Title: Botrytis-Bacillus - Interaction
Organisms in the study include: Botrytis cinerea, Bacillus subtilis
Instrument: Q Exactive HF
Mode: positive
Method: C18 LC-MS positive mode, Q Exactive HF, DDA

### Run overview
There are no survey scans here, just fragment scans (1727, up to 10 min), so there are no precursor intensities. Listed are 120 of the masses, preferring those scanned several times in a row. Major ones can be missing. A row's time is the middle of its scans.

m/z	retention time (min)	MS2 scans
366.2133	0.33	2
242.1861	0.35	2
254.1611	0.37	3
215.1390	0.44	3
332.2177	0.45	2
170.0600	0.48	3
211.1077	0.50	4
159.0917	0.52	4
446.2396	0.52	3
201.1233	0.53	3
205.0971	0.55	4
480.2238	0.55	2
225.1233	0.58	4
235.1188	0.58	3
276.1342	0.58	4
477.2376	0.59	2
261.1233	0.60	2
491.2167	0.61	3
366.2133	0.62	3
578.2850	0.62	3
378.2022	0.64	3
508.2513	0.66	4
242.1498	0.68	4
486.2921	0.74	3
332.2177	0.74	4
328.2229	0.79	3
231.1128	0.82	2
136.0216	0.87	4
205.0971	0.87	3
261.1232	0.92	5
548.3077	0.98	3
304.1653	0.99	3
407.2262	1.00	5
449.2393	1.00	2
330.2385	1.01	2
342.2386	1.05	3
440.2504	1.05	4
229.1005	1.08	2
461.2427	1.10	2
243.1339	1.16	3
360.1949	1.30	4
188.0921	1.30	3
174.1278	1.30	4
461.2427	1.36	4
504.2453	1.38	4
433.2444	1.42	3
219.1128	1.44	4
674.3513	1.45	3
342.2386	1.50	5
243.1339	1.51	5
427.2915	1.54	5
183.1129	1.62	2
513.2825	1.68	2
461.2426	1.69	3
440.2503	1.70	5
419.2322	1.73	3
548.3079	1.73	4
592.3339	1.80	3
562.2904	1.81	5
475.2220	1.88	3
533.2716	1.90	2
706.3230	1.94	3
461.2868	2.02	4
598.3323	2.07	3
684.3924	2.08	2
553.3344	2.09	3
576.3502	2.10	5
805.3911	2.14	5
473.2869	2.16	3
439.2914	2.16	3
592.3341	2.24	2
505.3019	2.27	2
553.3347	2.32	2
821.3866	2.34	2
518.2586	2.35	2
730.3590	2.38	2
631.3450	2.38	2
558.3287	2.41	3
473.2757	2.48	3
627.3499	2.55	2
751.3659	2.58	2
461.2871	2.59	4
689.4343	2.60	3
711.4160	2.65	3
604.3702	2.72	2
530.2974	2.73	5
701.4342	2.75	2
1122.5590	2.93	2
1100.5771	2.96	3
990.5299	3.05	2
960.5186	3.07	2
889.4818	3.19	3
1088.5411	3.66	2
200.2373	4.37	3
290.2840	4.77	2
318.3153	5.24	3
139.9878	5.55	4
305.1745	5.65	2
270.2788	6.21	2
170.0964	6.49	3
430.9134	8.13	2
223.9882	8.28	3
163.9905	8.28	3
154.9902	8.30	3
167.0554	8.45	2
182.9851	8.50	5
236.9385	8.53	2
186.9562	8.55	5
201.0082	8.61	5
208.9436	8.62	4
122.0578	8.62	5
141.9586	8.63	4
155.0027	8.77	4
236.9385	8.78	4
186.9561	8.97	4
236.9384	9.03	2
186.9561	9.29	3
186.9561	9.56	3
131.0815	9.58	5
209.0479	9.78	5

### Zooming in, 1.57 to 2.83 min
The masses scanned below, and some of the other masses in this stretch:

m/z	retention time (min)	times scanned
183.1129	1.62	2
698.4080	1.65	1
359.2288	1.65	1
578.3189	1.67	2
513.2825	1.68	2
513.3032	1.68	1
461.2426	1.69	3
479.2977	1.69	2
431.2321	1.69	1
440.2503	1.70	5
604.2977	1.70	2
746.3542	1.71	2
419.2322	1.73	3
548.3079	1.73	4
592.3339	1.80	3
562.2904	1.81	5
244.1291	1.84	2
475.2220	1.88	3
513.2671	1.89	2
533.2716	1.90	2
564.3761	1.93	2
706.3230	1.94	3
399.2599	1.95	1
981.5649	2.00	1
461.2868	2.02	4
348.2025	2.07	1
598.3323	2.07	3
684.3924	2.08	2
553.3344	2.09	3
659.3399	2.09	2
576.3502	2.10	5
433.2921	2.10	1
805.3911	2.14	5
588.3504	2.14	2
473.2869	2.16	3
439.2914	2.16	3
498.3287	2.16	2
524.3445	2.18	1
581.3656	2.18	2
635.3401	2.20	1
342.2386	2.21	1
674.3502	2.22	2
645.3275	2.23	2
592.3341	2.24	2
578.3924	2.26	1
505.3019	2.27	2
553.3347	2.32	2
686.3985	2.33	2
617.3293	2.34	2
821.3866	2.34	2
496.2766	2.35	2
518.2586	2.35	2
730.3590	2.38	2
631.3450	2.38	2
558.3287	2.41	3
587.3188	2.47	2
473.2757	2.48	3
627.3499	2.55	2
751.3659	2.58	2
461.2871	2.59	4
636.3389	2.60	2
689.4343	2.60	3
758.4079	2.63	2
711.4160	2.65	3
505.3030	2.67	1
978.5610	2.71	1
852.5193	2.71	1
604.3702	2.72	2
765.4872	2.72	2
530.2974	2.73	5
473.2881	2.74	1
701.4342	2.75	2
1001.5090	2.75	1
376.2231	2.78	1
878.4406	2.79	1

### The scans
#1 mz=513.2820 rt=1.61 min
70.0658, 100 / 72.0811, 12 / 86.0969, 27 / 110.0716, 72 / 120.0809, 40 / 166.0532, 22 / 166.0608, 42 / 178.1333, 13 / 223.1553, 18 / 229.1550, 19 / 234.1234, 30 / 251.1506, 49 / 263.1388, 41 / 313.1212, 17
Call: Likely formula C26H36N6O5 ([M+H]+, ion C26H37N6O5+). Class: Polypeptides. A better scan would help confirm this.
Annotated peaks: m/z 70.0658 C4H8N+ | m/z 72.0811 C4H10N+ | m/z 86.0969 C5H12N+ | m/z 110.0716 C5H8N3+ | m/z 120.0809 C8H10N+ | m/z 166.0532 C11H6N2+• | m/z 166.0608 C7H8N3O2+ | m/z 178.1333 C10H16N3+ | m/z 229.1550 C11H21N2O3+ | m/z 234.1234 C12H16N3O2+ | m/z 251.1506 C12H19N4O2+ | m/z 263.1388 C14H19N2O3+
Structure candidates for C26H36N6O5 [M+H]+, most likely first: 0.48 Angiotensin I/II (5-8), CCC(C)C(N)C(=O)NC(Cc1cnc[nH]1)C(=O)N1CCCC1C(=O)NC(Cc1ccccc1)C(=O)O | 0.05 CC(C)CC(N)C(=O)NC(Cc1cnc[nH]1)C(=O)N1CCCC1C(=O)NC(Cc1ccccc1)C(=O)O (in silico) | 0.47 something else

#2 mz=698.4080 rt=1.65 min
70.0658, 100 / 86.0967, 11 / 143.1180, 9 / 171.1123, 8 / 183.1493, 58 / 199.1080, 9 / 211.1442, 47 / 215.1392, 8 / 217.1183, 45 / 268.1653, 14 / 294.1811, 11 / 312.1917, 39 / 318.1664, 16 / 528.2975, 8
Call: Likely formula C32H55N7O10 ([M+H]+, ion C32H56N7O10+).
Annotated peaks: m/z 70.0658 C4H8N+ | m/z 86.0967 C5H12N+ | m/z 143.1180 C7H15N2O+ | m/z 171.1123 C8H15N2O2+ | m/z 183.1493 C10H19N2O+ | m/z 199.1080 C9H15N2O3+ | m/z 211.1442 C11H19N2O2+ | m/z 215.1392 C10H19N2O3+ | m/z 217.1183 C9H17N2O4+ | m/z 268.1653 C13H22N3O3+ | m/z 294.1811 C15H24N3O3+ | m/z 312.1917 C15H26N3O4+ | m/z 318.1664 C13H24N3O6+

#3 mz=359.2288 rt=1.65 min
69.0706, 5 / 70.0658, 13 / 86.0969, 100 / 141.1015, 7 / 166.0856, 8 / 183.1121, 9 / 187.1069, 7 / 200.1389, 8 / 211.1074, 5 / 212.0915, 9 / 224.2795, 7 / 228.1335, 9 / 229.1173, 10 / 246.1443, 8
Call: [M+H]+ of C16H30N4O5; a weak lead is Leu-Asn-Ile, CCC(C)C(NC(=O)C(CC(N)=O)NC(=O)C(N)CC(C)C)C(=O)O or something close to it.
Annotated peaks: m/z 69.0706 C5H9+ | m/z 70.0658 C4H8N+ | m/z 86.0969 C5H12N+ | m/z 200.1389 C9H18N3O2+ | m/z 211.1074 C10H15N2O3+ | m/z 212.0915 C10H14NO4+
Structure candidates for C16H30N4O5 [M+H]+, most likely first: 0.17 Leu-Asn-Ile, CCC(C)C(NC(=O)C(CC(N)=O)NC(=O)C(N)CC(C)C)C(=O)O | 0.12 Ile-Asn-Ile, CCC(C)C(N)C(=O)NC(CC(N)=O)C(=O)NC(C(=O)O)C(C)CC | 0.07 Ile-Asn-Leu, CCC(C)C(N)C(=O)NC(CC(N)=O)C(=O)NC(CC(C)C)C(=O)O | 0.06 Leu-Asn-Leu, CC(C)CC(N)C(=O)NC(CC(N)=O)C(=O)NC(CC(C)C)C(=O)O | 0.58 something else

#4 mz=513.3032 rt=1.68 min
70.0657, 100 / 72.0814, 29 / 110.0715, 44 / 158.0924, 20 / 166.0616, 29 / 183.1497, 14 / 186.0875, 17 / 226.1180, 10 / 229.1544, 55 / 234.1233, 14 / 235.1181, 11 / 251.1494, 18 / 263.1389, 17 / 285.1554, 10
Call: Best ion formula, uncertain: C23H41N6O7+. This spectrum alone may not be enough to confirm it.
Annotated peaks: m/z 70.0657 C4H8N+ | m/z 72.0814 C4H10N+ | m/z 110.0715 C5H8N3+ | m/z 158.0924 C6H12N3O2+ | m/z 166.0616 C7H8N3O2+ | m/z 183.1497 C10H19N2O+ | m/z 186.0875 C7H12N3O3+ | m/z 226.1180 C8H14N6O2+• | m/z 229.1544 C11H21N2O3+ | m/z 234.1233 C12H16N3O2+ | m/z 235.1181 C10H19O6+ | m/z 251.1494 C11H23O6+ | m/z 263.1389 C14H19N2O3+ | m/z 285.1554 C12H21N4O4+

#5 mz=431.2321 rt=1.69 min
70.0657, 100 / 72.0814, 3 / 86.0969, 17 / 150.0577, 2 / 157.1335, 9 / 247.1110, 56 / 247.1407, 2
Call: Likely formula C19H34N4O5S ([M+H]+, ion C19H35N4O5S+). Class: Polypeptides.
Annotated peaks: m/z 70.0657 C4H8N+ | m/z 86.0969 C5H12N+ | m/z 157.1335 C8H17N2O+ | m/z 247.1110 C10H19N2O3S+
Structure candidates for C19H34N4O5S [M+H]+, most likely first: 0.26 CCC(C)C(NC(=O)C(C)N)C(=O)N1CCCC1C(=O)NC(CCSC)C(=O)O | 0.16 CSCCC(NC(=O)C1CCCN1C(=O)C(CC(C)C)NC(=O)C(C)N)C(=O)O | 0.58 something else

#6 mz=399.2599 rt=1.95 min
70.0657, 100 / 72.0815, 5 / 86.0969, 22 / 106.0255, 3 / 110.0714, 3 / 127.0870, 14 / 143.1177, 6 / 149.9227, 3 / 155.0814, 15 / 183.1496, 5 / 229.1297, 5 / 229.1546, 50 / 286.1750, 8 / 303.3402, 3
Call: [M+H]+ of C19H34N4O5; a weak lead is CCC(C)C(NC(=O)C1CCCN1C(=O)C(NC(=O)C(C)N)C(C)C)C(=O)O or something close to it.
Annotated peaks: m/z 70.0657 C4H8N+ | m/z 72.0815 C4H10N+ | m/z 86.0969 C5H12N+ | m/z 127.0870 C6H11N2O+ | m/z 143.1177 C7H15N2O+ | m/z 155.0814 C7H11N2O2+ | m/z 183.1496 C10H19N2O+ | m/z 229.1297 C9H17N4O3+ | m/z 229.1546 C11H21N2O3+
Structure candidates for C19H34N4O5 [M+H]+, most likely first: 0.19 CCC(C)C(NC(=O)C1CCCN1C(=O)C(NC(=O)C(C)N)C(C)C)C(=O)O | 0.03 CC(C)CC(NC(=O)C1CCCN1C(=O)C(NC(=O)C(C)N)C(C)C)C(=O)O (in silico) | 0.78 something else

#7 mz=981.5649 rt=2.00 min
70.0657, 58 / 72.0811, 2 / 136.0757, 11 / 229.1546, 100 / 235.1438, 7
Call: Best ion formula, uncertain: C50H77N8O12+.
Annotated peaks: m/z 70.0657 C4H8N+ | m/z 136.0757 C8H10NO+ | m/z 229.1546 C11H21N2O3+ | m/z 235.1438 C13H19N2O2+
Structure candidates for C25H38N4O6 [2M+H]+, most likely first: 0.21 tyrosyl-l-valyl-l-prolyl-l-leucine, CC(C)CC(NC(=O)C1CCCN1C(=O)C(NC(=O)C(N)Cc1ccc(O)cc1)C(C)C)C(=O)O | 0.04 CCC(C)C(NC(=O)C1CCCN1C(=O)C(NC(=O)C(N)Cc1ccc(O)cc1)C(C)C)C(=O)O (in silico) | 0.75 something else

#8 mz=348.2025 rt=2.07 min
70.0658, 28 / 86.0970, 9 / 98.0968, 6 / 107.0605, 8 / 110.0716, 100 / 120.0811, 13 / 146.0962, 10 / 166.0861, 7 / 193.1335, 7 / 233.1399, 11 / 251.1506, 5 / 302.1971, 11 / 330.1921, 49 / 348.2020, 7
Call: Mass differences fit H2O to 330.1921, CH2O2 to 302.1971. By mass alone: 120.0811 C8H10N+, 110.0716 C5H8N3+, 107.0605 C6H7N2+, 98.0968 C6H12N+, 86.0970 C5H12N+.

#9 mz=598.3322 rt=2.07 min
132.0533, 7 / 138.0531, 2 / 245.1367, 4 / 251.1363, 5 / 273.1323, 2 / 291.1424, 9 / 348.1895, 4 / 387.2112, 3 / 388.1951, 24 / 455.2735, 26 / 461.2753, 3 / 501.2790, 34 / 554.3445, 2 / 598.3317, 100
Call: Likely formula C28H45N7O6 ([M+Na]+, ion C28H45N7NaO6+). Class: Polypeptides.
Annotated peaks: m/z 132.0533 C5H7N3Na+ | m/z 291.1424 C9H19N6O5+ | m/z 388.1951 C14H26N7O6+ | m/z 554.3445 C27H45N7NaO4+ (CO2 lost) | m/z 598.3317 precursor

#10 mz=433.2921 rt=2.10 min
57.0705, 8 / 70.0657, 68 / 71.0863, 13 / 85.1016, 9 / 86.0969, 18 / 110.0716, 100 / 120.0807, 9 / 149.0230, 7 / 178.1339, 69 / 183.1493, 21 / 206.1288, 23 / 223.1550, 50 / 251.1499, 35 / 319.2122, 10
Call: By mass alone: 120.0807 C8H10N+, 110.0716 C5H8N3+, 86.0969 C5H12N+, 85.1016 C6H13+, 70.0657 C4H8N+.

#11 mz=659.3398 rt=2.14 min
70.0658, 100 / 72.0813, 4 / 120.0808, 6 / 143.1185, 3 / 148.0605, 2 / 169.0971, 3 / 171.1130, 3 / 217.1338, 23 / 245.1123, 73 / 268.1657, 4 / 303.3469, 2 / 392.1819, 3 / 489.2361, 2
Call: Likely CC(NC(=O)C(N)C(C)C)C(=O)N1CCCC1C(=O)NC(Cc1ccccc1)C(=O)N1CCCC1C(=O)NC(CCC(=O)O)C(=O)O or a close isomer (C32H46N6O9, [M+H]+). Class: Carboxylic acids and derivatives.
Annotated peaks: m/z 70.0658 C4H8N+ | m/z 72.0813 C4H10N+ | m/z 120.0808 C8H10N+ | m/z 217.1338 C13H17N2O+ | m/z 245.1123 C8H15N5O4+• | m/z 268.1657 C13H22N3O3+

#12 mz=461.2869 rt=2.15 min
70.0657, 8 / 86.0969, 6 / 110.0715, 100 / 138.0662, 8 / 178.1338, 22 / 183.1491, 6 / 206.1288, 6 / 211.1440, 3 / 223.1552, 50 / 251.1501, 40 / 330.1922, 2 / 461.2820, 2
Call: By mass alone: 138.0662 C6H8N3O+, 110.0715 C5H8N3+, 86.0969 C5H12N+, 70.0657 C4H8N+. Formula candidates: C23H37N6O4+ 0.23.

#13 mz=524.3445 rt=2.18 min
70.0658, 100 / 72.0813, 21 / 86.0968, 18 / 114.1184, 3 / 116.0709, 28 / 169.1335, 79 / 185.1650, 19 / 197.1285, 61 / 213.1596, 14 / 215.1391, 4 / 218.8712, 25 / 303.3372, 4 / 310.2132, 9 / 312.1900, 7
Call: [M+H]+ of C26H45N5O6; a weak lead is CC(C)CC(NC(=O)C(N)C(C)C)C(=O)N1CCCC1C(=O)NC(C(=O)N1CCCC1C(=O)O)C(C)C or something close to it. Class: Polypeptides.
Annotated peaks: m/z 70.0658 C4H8N+ | m/z 72.0813 C4H10N+ | m/z 86.0968 C5H12N+ | m/z 116.0709 C5H10NO2+ | m/z 169.1335 C9H17N2O+ | m/z 185.1650 C10H21N2O+ | m/z 197.1285 C10H17N2O2+ | m/z 213.1596 C11H21N2O2+ | m/z 215.1391 C10H19N2O3+ | m/z 310.2132 C16H28N3O3+

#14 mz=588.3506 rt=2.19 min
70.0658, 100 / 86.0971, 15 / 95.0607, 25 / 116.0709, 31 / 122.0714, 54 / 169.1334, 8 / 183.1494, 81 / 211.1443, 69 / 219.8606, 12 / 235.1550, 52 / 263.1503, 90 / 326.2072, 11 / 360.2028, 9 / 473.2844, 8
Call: Likely formula C29H45N7O6 ([M+H]+, ion C29H46N7O6+).
Annotated peaks: m/z 70.0658 C4H8N+ | m/z 86.0971 C5H12N+ | m/z 95.0607 C5H7N2+ | m/z 116.0709 C5H10NO2+ | m/z 122.0714 C6H8N3+ | m/z 169.1334 C9H17N2O+ | m/z 183.1494 C10H19N2O+ | m/z 211.1443 C11H19N2O2+ | m/z 326.2072 C16H28N3O4+ | m/z 360.2028 C18H26N5O3+

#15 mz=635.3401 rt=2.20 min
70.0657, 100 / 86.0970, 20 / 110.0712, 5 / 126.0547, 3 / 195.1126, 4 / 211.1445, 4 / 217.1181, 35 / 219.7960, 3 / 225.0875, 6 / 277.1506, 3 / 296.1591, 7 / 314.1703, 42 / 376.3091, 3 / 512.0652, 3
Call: Best ion formula, uncertain: C30H47N6O9+.
Annotated peaks: m/z 70.0657 C4H8N+ | m/z 86.0970 C5H12N+ | m/z 110.0712 C5H8N3+ | m/z 217.1181 C9H17N2O4+ | m/z 225.0875 C10H13N2O4+ | m/z 314.1703 C12H22N6O4+•

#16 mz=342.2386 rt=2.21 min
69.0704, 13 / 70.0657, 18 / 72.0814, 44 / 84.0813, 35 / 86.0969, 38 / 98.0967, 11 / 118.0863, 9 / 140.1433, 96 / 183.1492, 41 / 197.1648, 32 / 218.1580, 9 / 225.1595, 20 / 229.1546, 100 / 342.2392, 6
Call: Likely formula C17H31N3O4 ([M+H]+, ion C17H32N3O4+). Class: Carboxylic acids and derivatives.
Annotated peaks: m/z 69.0704 C5H9+ | m/z 70.0657 C4H8N+ | m/z 72.0814 C4H10N+ | m/z 84.0813 C5H10N+ | m/z 86.0969 C5H12N+ | m/z 98.0967 C6H12N+ | m/z 118.0863 C5H12NO2+ | m/z 140.1433 C9H18N+ | m/z 183.1492 C10H19N2O+ | m/z 197.1648 C11H21N2O+ | m/z 225.1595 C12H21N2O2+ | m/z 229.1546 C11H21N2O3+ | m/z 342.2392 precursor

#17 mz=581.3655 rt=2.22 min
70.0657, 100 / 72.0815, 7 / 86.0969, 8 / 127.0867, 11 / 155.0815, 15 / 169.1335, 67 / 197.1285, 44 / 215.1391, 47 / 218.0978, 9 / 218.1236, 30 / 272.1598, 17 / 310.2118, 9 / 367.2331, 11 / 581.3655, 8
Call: [M+H]+ of C28H48N6O7; a weak lead is CC(C)CC(NC(=O)C(NC(=O)C1CCCN1)C(C)C)C(=O)NCC(=O)N1CCCC1C(=O)NC(C(=O)O)C(C)C or something close to it. Class: Polypeptides.
Annotated peaks: m/z 70.0657 C4H8N+ | m/z 72.0815 C4H10N+ | m/z 86.0969 C5H12N+ | m/z 127.0867 C6H11N2O+ | m/z 155.0815 C7H11N2O2+ | m/z 169.1335 C9H17N2O+ | m/z 197.1285 C10H17N2O2+ | m/z 215.1391 C10H19N2O3+ | m/z 218.0978 C16H12N+ | m/z 272.1598 C10H20N6O3+• | m/z 581.3655 precursor
Structure candidates for C28H48N6O7 [M+H]+, most likely first: 0.42 CC(C)CC(NC(=O)C(NC(=O)C1CCCN1)C(C)C)C(=O)NCC(=O)N1CCCC1C(=O)NC(C(=O)O)C(C)C | 0.58 something else

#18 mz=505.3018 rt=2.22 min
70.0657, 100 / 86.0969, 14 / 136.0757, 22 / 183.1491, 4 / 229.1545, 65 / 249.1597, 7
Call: [M+H]+ of C26H40N4O6; a weak lead is CCC(C)C(NC(=O)C1CCCN1C(=O)C(NC(=O)C(N)Cc1ccc(O)cc1)C(C)CC)C(=O)O or something close to it.
Annotated peaks: m/z 70.0657 C4H8N+ | m/z 86.0969 C5H12N+ | m/z 136.0757 C8H10NO+ | m/z 183.1491 C10H19N2O+ | m/z 229.1545 C11H21N2O3+ | m/z 249.1597 C14H21N2O2+

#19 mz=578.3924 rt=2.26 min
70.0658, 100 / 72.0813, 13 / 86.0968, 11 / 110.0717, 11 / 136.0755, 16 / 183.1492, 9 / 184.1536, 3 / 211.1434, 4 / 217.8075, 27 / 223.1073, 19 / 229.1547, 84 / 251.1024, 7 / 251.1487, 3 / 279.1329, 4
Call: By mass alone: 136.0755 C8H10NO+, 110.0717 C5H8N3+, 86.0968 C5H12N+, 72.0813 C4H10N+.

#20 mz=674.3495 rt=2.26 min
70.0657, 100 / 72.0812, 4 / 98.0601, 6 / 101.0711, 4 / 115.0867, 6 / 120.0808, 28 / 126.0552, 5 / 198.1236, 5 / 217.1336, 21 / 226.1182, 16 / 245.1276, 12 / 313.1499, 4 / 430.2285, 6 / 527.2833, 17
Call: [M+H]+ of C32H47N7O9; a weak lead is CC(C)C(NC(=O)C(CO)NC(=O)C(CCC(N)=O)NC(=O)C1CCCN1C(=O)C1CCCN1C(=O)C(N)Cc1ccccc1)C(=O)O or something close to it. Class: Polypeptides.
Annotated peaks: m/z 70.0657 C4H8N+ | m/z 72.0812 C4H10N+ | m/z 98.0601 C5H8NO+ | m/z 101.0711 C4H9N2O+ | m/z 115.0867 C5H11N2O+ | m/z 120.0808 C8H10N+ | m/z 126.0552 C6H8NO2+ | m/z 198.1236 C9H16N3O2+ | m/z 217.1336 C13H17N2O+ | m/z 226.1182 C10H16N3O3+ | m/z 245.1276 C12H15N5O+• | m/z 527.2833 C23H39N6O8+

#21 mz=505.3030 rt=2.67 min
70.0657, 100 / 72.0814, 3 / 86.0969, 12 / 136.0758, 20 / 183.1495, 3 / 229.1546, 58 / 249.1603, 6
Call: [M+H]+ of C26H40N4O6; a weak lead is CCC(C)C(NC(=O)C1CCCN1C(=O)C(NC(=O)C(N)Cc1ccc(O)cc1)C(C)CC)C(=O)O or something close to it.
Annotated peaks: m/z 70.0657 C4H8N+ | m/z 86.0969 C5H12N+ | m/z 136.0758 C8H10NO+ | m/z 229.1546 C11H21N2O3+ | m/z 249.1603 C14H21N2O2+

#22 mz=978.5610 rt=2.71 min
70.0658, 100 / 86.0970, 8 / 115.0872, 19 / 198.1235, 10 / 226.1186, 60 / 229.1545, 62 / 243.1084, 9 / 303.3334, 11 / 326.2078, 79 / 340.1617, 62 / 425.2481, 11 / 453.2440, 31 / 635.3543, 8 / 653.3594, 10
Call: Likely formula C45H75N11O13 ([M+H]+, ion C45H76N11O13+).
Annotated peaks: m/z 70.0658 C4H8N+ | m/z 86.0970 C5H12N+ | m/z 115.0872 C5H11N2O+ | m/z 198.1235 C9H16N3O2+ | m/z 226.1186 C10H16N3O3+ | m/z 229.1545 C11H21N2O3+ | m/z 326.2078 C16H28N3O4+ | m/z 653.3594 C24H49N10O11+

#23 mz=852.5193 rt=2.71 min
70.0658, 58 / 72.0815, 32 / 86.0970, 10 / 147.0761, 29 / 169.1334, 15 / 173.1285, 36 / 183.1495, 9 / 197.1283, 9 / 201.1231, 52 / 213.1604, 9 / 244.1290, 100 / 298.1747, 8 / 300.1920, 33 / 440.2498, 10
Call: By mass alone: 173.1285 C8H17N2O2+, 169.1334 C9H17N2O+, 86.0970 C5H12N+, 70.0658 C4H8N+.

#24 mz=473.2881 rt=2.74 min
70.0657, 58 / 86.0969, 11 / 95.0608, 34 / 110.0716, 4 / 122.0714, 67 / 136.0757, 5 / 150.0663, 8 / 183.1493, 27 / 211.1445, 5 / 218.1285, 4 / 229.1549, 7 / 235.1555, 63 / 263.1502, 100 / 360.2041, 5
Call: By mass alone: 122.0714 C6H8N3+, 95.0608 C5H7N2+, 86.0969 C5H12N+, 70.0657 C4H8N+.

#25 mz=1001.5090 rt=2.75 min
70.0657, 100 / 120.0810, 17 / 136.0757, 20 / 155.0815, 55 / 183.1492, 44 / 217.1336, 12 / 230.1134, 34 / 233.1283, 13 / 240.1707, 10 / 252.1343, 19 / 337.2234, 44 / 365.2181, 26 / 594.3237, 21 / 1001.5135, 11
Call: [M+H]+ of C50H68N10O12; a weak lead is CCC(C)C(NC(=O)C1CCCN1C(=O)CNC(=O)C1CCCN1C(=O)C(Cc1ccccc1)NC(=O)C1CCCN1C(=O)C(N)Cc1ccc(O)cc1)C(=O)N1CCCC1C(=O)NC(CC(N)=O)C(=O)O or something close to it.
Annotated peaks: m/z 70.0657 C4H8N+ | m/z 120.0810 C8H10N+ | m/z 136.0757 C8H10NO+ | m/z 155.0815 C7H11N2O2+ | m/z 183.1492 C10H19N2O+ | m/z 217.1336 C13H17N2O+ | m/z 230.1134 C9H16N3O4+ | m/z 233.1283 C13H17N2O2+ | m/z 240.1707 C12H22N3O2+ | m/z 252.1343 C12H18N3O3+ | m/z 1001.5135 precursor
Structure candidates for C50H68N10O12 [M+H]+, most likely first: 0.41 CCC(C)C(NC(=O)C1CCCN1C(=O)CNC(=O)C1CCCN1C(=O)C(Cc1ccccc1)NC(=O)C1CCCN1C(=O)C(N)Cc1ccc(O)cc1)C(=O)N1CCCC1C(=O)NC(CC(N)=O)C(=O)O | 0.59 something else

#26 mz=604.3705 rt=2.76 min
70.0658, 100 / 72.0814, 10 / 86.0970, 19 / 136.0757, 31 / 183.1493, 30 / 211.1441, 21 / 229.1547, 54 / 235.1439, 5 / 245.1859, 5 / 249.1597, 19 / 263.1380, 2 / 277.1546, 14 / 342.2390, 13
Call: [M+H]+ of C31H49N5O7; a weak lead is CCC(C)C(NC(=O)C(N)Cc1ccc(O)cc1)C(=O)NC(C(=O)N1CCCC1C(=O)NC(CC(C)C)C(=O)O)C(C)C or something close to it. Class: Polypeptides. A better scan would help confirm this.
Annotated peaks: m/z 70.0658 C4H8N+ | m/z 72.0814 C4H10N+ | m/z 86.0970 C5H12N+ | m/z 136.0757 C8H10NO+ | m/z 183.1493 C10H19N2O+ | m/z 211.1441 C11H19N2O2+ | m/z 229.1547 C11H21N2O3+ | m/z 235.1439 C13H19N2O2+ | m/z 245.1859 C12H25N2O3+ | m/z 249.1597 C14H21N2O2+ | m/z 277.1546 C15H21N2O3+ | m/z 342.2390 C17H32N3O4+

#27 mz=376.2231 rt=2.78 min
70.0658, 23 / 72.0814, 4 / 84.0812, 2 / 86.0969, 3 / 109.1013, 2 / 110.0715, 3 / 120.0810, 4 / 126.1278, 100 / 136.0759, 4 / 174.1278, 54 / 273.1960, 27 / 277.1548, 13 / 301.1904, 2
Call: Best ion formula, uncertain: C20H30N3O4+. This spectrum alone may not be enough to confirm it.
Annotated peaks: m/z 70.0658 C4H8N+ | m/z 120.0810 C8H10N+ | m/z 126.1278 C8H16N+ | m/z 174.1278 C12H16N+ | m/z 273.1960 C17H25N2O+ | m/z 277.1548 C15H21N2O3+ (C5H9NO lost)

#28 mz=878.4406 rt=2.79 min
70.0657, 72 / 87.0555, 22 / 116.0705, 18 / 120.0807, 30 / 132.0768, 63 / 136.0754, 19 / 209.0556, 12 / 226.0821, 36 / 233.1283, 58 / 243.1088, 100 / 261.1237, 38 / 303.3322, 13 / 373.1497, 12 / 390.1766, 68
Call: Likely formula C43H59N9O11 ([M+H]+, ion C43H60N9O11+).
Annotated peaks: m/z 70.0657 C4H8N+ | m/z 87.0555 C3H7N2O+ | m/z 116.0705 C5H10NO2+ | m/z 120.0807 C8H10N+ | m/z 132.0768 C4H10N3O2+ | m/z 136.0754 C8H10NO+ | m/z 209.0556 C9H9N2O4+ | m/z 226.0821 C9H12N3O4+ | m/z 233.1283 C13H17N2O2+ | m/z 261.1237 C14H17N2O3+ | m/z 373.1497 C17H25O9+ | m/z 390.1766 C17H28NO9+

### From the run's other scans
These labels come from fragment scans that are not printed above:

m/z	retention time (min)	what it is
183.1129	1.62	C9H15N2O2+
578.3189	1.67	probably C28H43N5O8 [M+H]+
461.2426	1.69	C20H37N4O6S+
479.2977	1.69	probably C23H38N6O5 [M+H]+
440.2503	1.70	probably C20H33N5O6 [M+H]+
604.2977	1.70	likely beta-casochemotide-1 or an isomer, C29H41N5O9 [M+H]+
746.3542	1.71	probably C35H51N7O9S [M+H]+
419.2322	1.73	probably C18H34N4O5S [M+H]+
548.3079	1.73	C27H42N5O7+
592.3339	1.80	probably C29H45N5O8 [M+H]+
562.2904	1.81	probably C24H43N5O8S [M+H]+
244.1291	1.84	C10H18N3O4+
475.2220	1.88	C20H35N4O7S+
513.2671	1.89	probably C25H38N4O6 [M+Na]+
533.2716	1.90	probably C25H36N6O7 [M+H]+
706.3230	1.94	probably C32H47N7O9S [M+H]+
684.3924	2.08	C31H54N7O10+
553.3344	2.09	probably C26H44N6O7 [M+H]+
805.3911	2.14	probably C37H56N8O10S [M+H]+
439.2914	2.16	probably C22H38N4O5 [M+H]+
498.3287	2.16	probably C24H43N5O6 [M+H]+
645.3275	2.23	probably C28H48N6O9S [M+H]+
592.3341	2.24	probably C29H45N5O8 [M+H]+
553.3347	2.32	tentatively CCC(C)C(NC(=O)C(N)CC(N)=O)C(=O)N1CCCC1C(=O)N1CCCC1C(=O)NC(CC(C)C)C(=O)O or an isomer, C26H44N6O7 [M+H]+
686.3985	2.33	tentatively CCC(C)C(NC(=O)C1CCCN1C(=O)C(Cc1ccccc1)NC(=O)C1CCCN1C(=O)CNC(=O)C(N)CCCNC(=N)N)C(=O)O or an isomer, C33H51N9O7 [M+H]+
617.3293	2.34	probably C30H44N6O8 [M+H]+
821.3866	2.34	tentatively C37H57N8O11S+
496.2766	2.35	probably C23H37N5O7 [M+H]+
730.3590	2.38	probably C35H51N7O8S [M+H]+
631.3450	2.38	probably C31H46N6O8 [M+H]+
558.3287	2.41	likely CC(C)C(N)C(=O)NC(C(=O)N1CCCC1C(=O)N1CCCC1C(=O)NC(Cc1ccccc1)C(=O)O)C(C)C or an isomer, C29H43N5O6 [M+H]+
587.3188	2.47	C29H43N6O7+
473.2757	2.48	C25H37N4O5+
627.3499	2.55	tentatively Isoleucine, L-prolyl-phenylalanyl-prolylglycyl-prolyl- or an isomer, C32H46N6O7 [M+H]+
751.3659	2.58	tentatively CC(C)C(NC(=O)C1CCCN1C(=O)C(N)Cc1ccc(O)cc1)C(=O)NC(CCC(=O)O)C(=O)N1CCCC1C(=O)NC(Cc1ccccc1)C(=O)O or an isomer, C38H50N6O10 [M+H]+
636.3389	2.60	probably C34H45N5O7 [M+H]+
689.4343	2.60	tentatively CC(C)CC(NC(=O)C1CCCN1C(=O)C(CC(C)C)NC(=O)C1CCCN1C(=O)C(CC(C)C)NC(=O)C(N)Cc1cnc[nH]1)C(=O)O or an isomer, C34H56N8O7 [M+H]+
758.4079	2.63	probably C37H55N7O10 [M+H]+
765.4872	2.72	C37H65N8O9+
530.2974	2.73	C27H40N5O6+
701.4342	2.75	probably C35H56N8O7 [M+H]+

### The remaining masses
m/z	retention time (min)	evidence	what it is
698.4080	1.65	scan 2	probably C32H55N7O10 [M+H]+
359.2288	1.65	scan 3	tentatively Leu-Asn-Ile or an isomer, C16H30N4O5 [M+H]+
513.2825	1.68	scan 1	probably C26H36N6O5 [M+H]+
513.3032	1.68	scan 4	tentatively C23H41N6O7+
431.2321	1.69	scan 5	probably C19H34N4O5S [M+H]+
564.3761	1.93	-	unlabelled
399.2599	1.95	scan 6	tentatively CCC(C)C(NC(=O)C1CCCN1C(=O)C(NC(=O)C(C)N)C(C)C)C(=O)O or an isomer, C19H34N4O5 [M+H]+
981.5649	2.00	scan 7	tentatively C50H77N8O12+
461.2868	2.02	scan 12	unlabelled
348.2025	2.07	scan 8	unlabelled
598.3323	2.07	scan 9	probably C28H45N7O6 [M+Na]+
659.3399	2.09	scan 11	likely CC(NC(=O)C(N)C(C)C)C(=O)N1CCCC1C(=O)NC(Cc1ccccc1)C(=O)N1CCCC1C(=O)NC(CCC(=O)O)C(=O)O or an isomer, C32H46N6O9 [M+H]+
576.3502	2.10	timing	probably [M+H]+ of the molecule that gives 598.3323 (C28H45N7O6)
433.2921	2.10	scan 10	unlabelled
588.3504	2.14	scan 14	probably C29H45N7O6 [M+H]+
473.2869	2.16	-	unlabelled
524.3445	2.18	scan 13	tentatively CC(C)CC(NC(=O)C(N)C(C)C)C(=O)N1CCCC1C(=O)NC(C(=O)N1CCCC1C(=O)O)C(C)C or an isomer, C26H45N5O6 [M+H]+
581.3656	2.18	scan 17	tentatively CC(C)CC(NC(=O)C(NC(=O)C1CCCN1)C(C)C)C(=O)NCC(=O)N1CCCC1C(=O)NC(C(=O)O)C(C)C or an isomer, C28H48N6O7 [M+H]+
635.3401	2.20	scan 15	tentatively C30H47N6O9+
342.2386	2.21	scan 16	probably C17H31N3O4 [M+H]+
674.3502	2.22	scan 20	tentatively CC(C)C(NC(=O)C(CO)NC(=O)C(CCC(N)=O)NC(=O)C1CCCN1C(=O)C1CCCN1C(=O)C(N)Cc1ccccc1)C(=O)O or an isomer, C32H47N7O9 [M+H]+
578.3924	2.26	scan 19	unlabelled
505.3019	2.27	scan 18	tentatively CCC(C)C(NC(=O)C1CCCN1C(=O)C(NC(=O)C(N)Cc1ccc(O)cc1)C(C)CC)C(=O)O or an isomer, C26H40N4O6 [M+H]+
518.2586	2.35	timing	probably [M+Na]+ of the molecule that gives 496.2766 (C23H37N5O7)
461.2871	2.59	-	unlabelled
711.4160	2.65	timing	probably [M+Na]+ of the molecule that gives 689.4343 (C34H56N8O7)
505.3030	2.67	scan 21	tentatively CCC(C)C(NC(=O)C1CCCN1C(=O)C(NC(=O)C(N)Cc1ccc(O)cc1)C(C)CC)C(=O)O or an isomer, C26H40N4O6 [M+H]+
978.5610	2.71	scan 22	probably C45H75N11O13 [M+H]+
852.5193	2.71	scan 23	unlabelled
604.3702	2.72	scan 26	tentatively CCC(C)C(NC(=O)C(N)Cc1ccc(O)cc1)C(=O)NC(C(=O)N1CCCC1C(=O)NC(CC(C)C)C(=O)O)C(C)C or an isomer, C31H49N5O7 [M+H]+
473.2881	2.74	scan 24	unlabelled
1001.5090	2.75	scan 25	tentatively CCC(C)C(NC(=O)C1CCCN1C(=O)CNC(=O)C1CCCN1C(=O)C(Cc1ccccc1)NC(=O)C1CCCN1C(=O)C(N)Cc1ccc(O)cc1)C(=O)N1CCCC1C(=O)NC(CC(N)=O)C(=O)O or an isomer, C50H68N10O12 [M+H]+
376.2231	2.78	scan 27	tentatively C20H30N3O4+
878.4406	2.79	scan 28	probably C43H59N9O11 [M+H]+

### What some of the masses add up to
- At 2.07 min, 2 masses probably come from one molecule, C28H45N7O6: 598.3323 [M+Na]+ and 576.3502 [M+H]+.
- At 2.35 min, 2 masses probably come from one molecule, C23H37N5O7: 496.2766 [M+H]+ and 518.2586 [M+Na]+.
- At 2.60 min, 2 masses probably come from one molecule, tentatively CC(C)CC(NC(=O)C1CCCN1C(=O)C(CC(C)C)NC(=O)C1CCCN1C(=O)C(CC(C)C)NC(=O)C(N)Cc1cnc[nH]1)C(=O)O or an isomer (C34H56N8O7): 689.4343 [M+H]+ and 711.4160 [M+Na]+.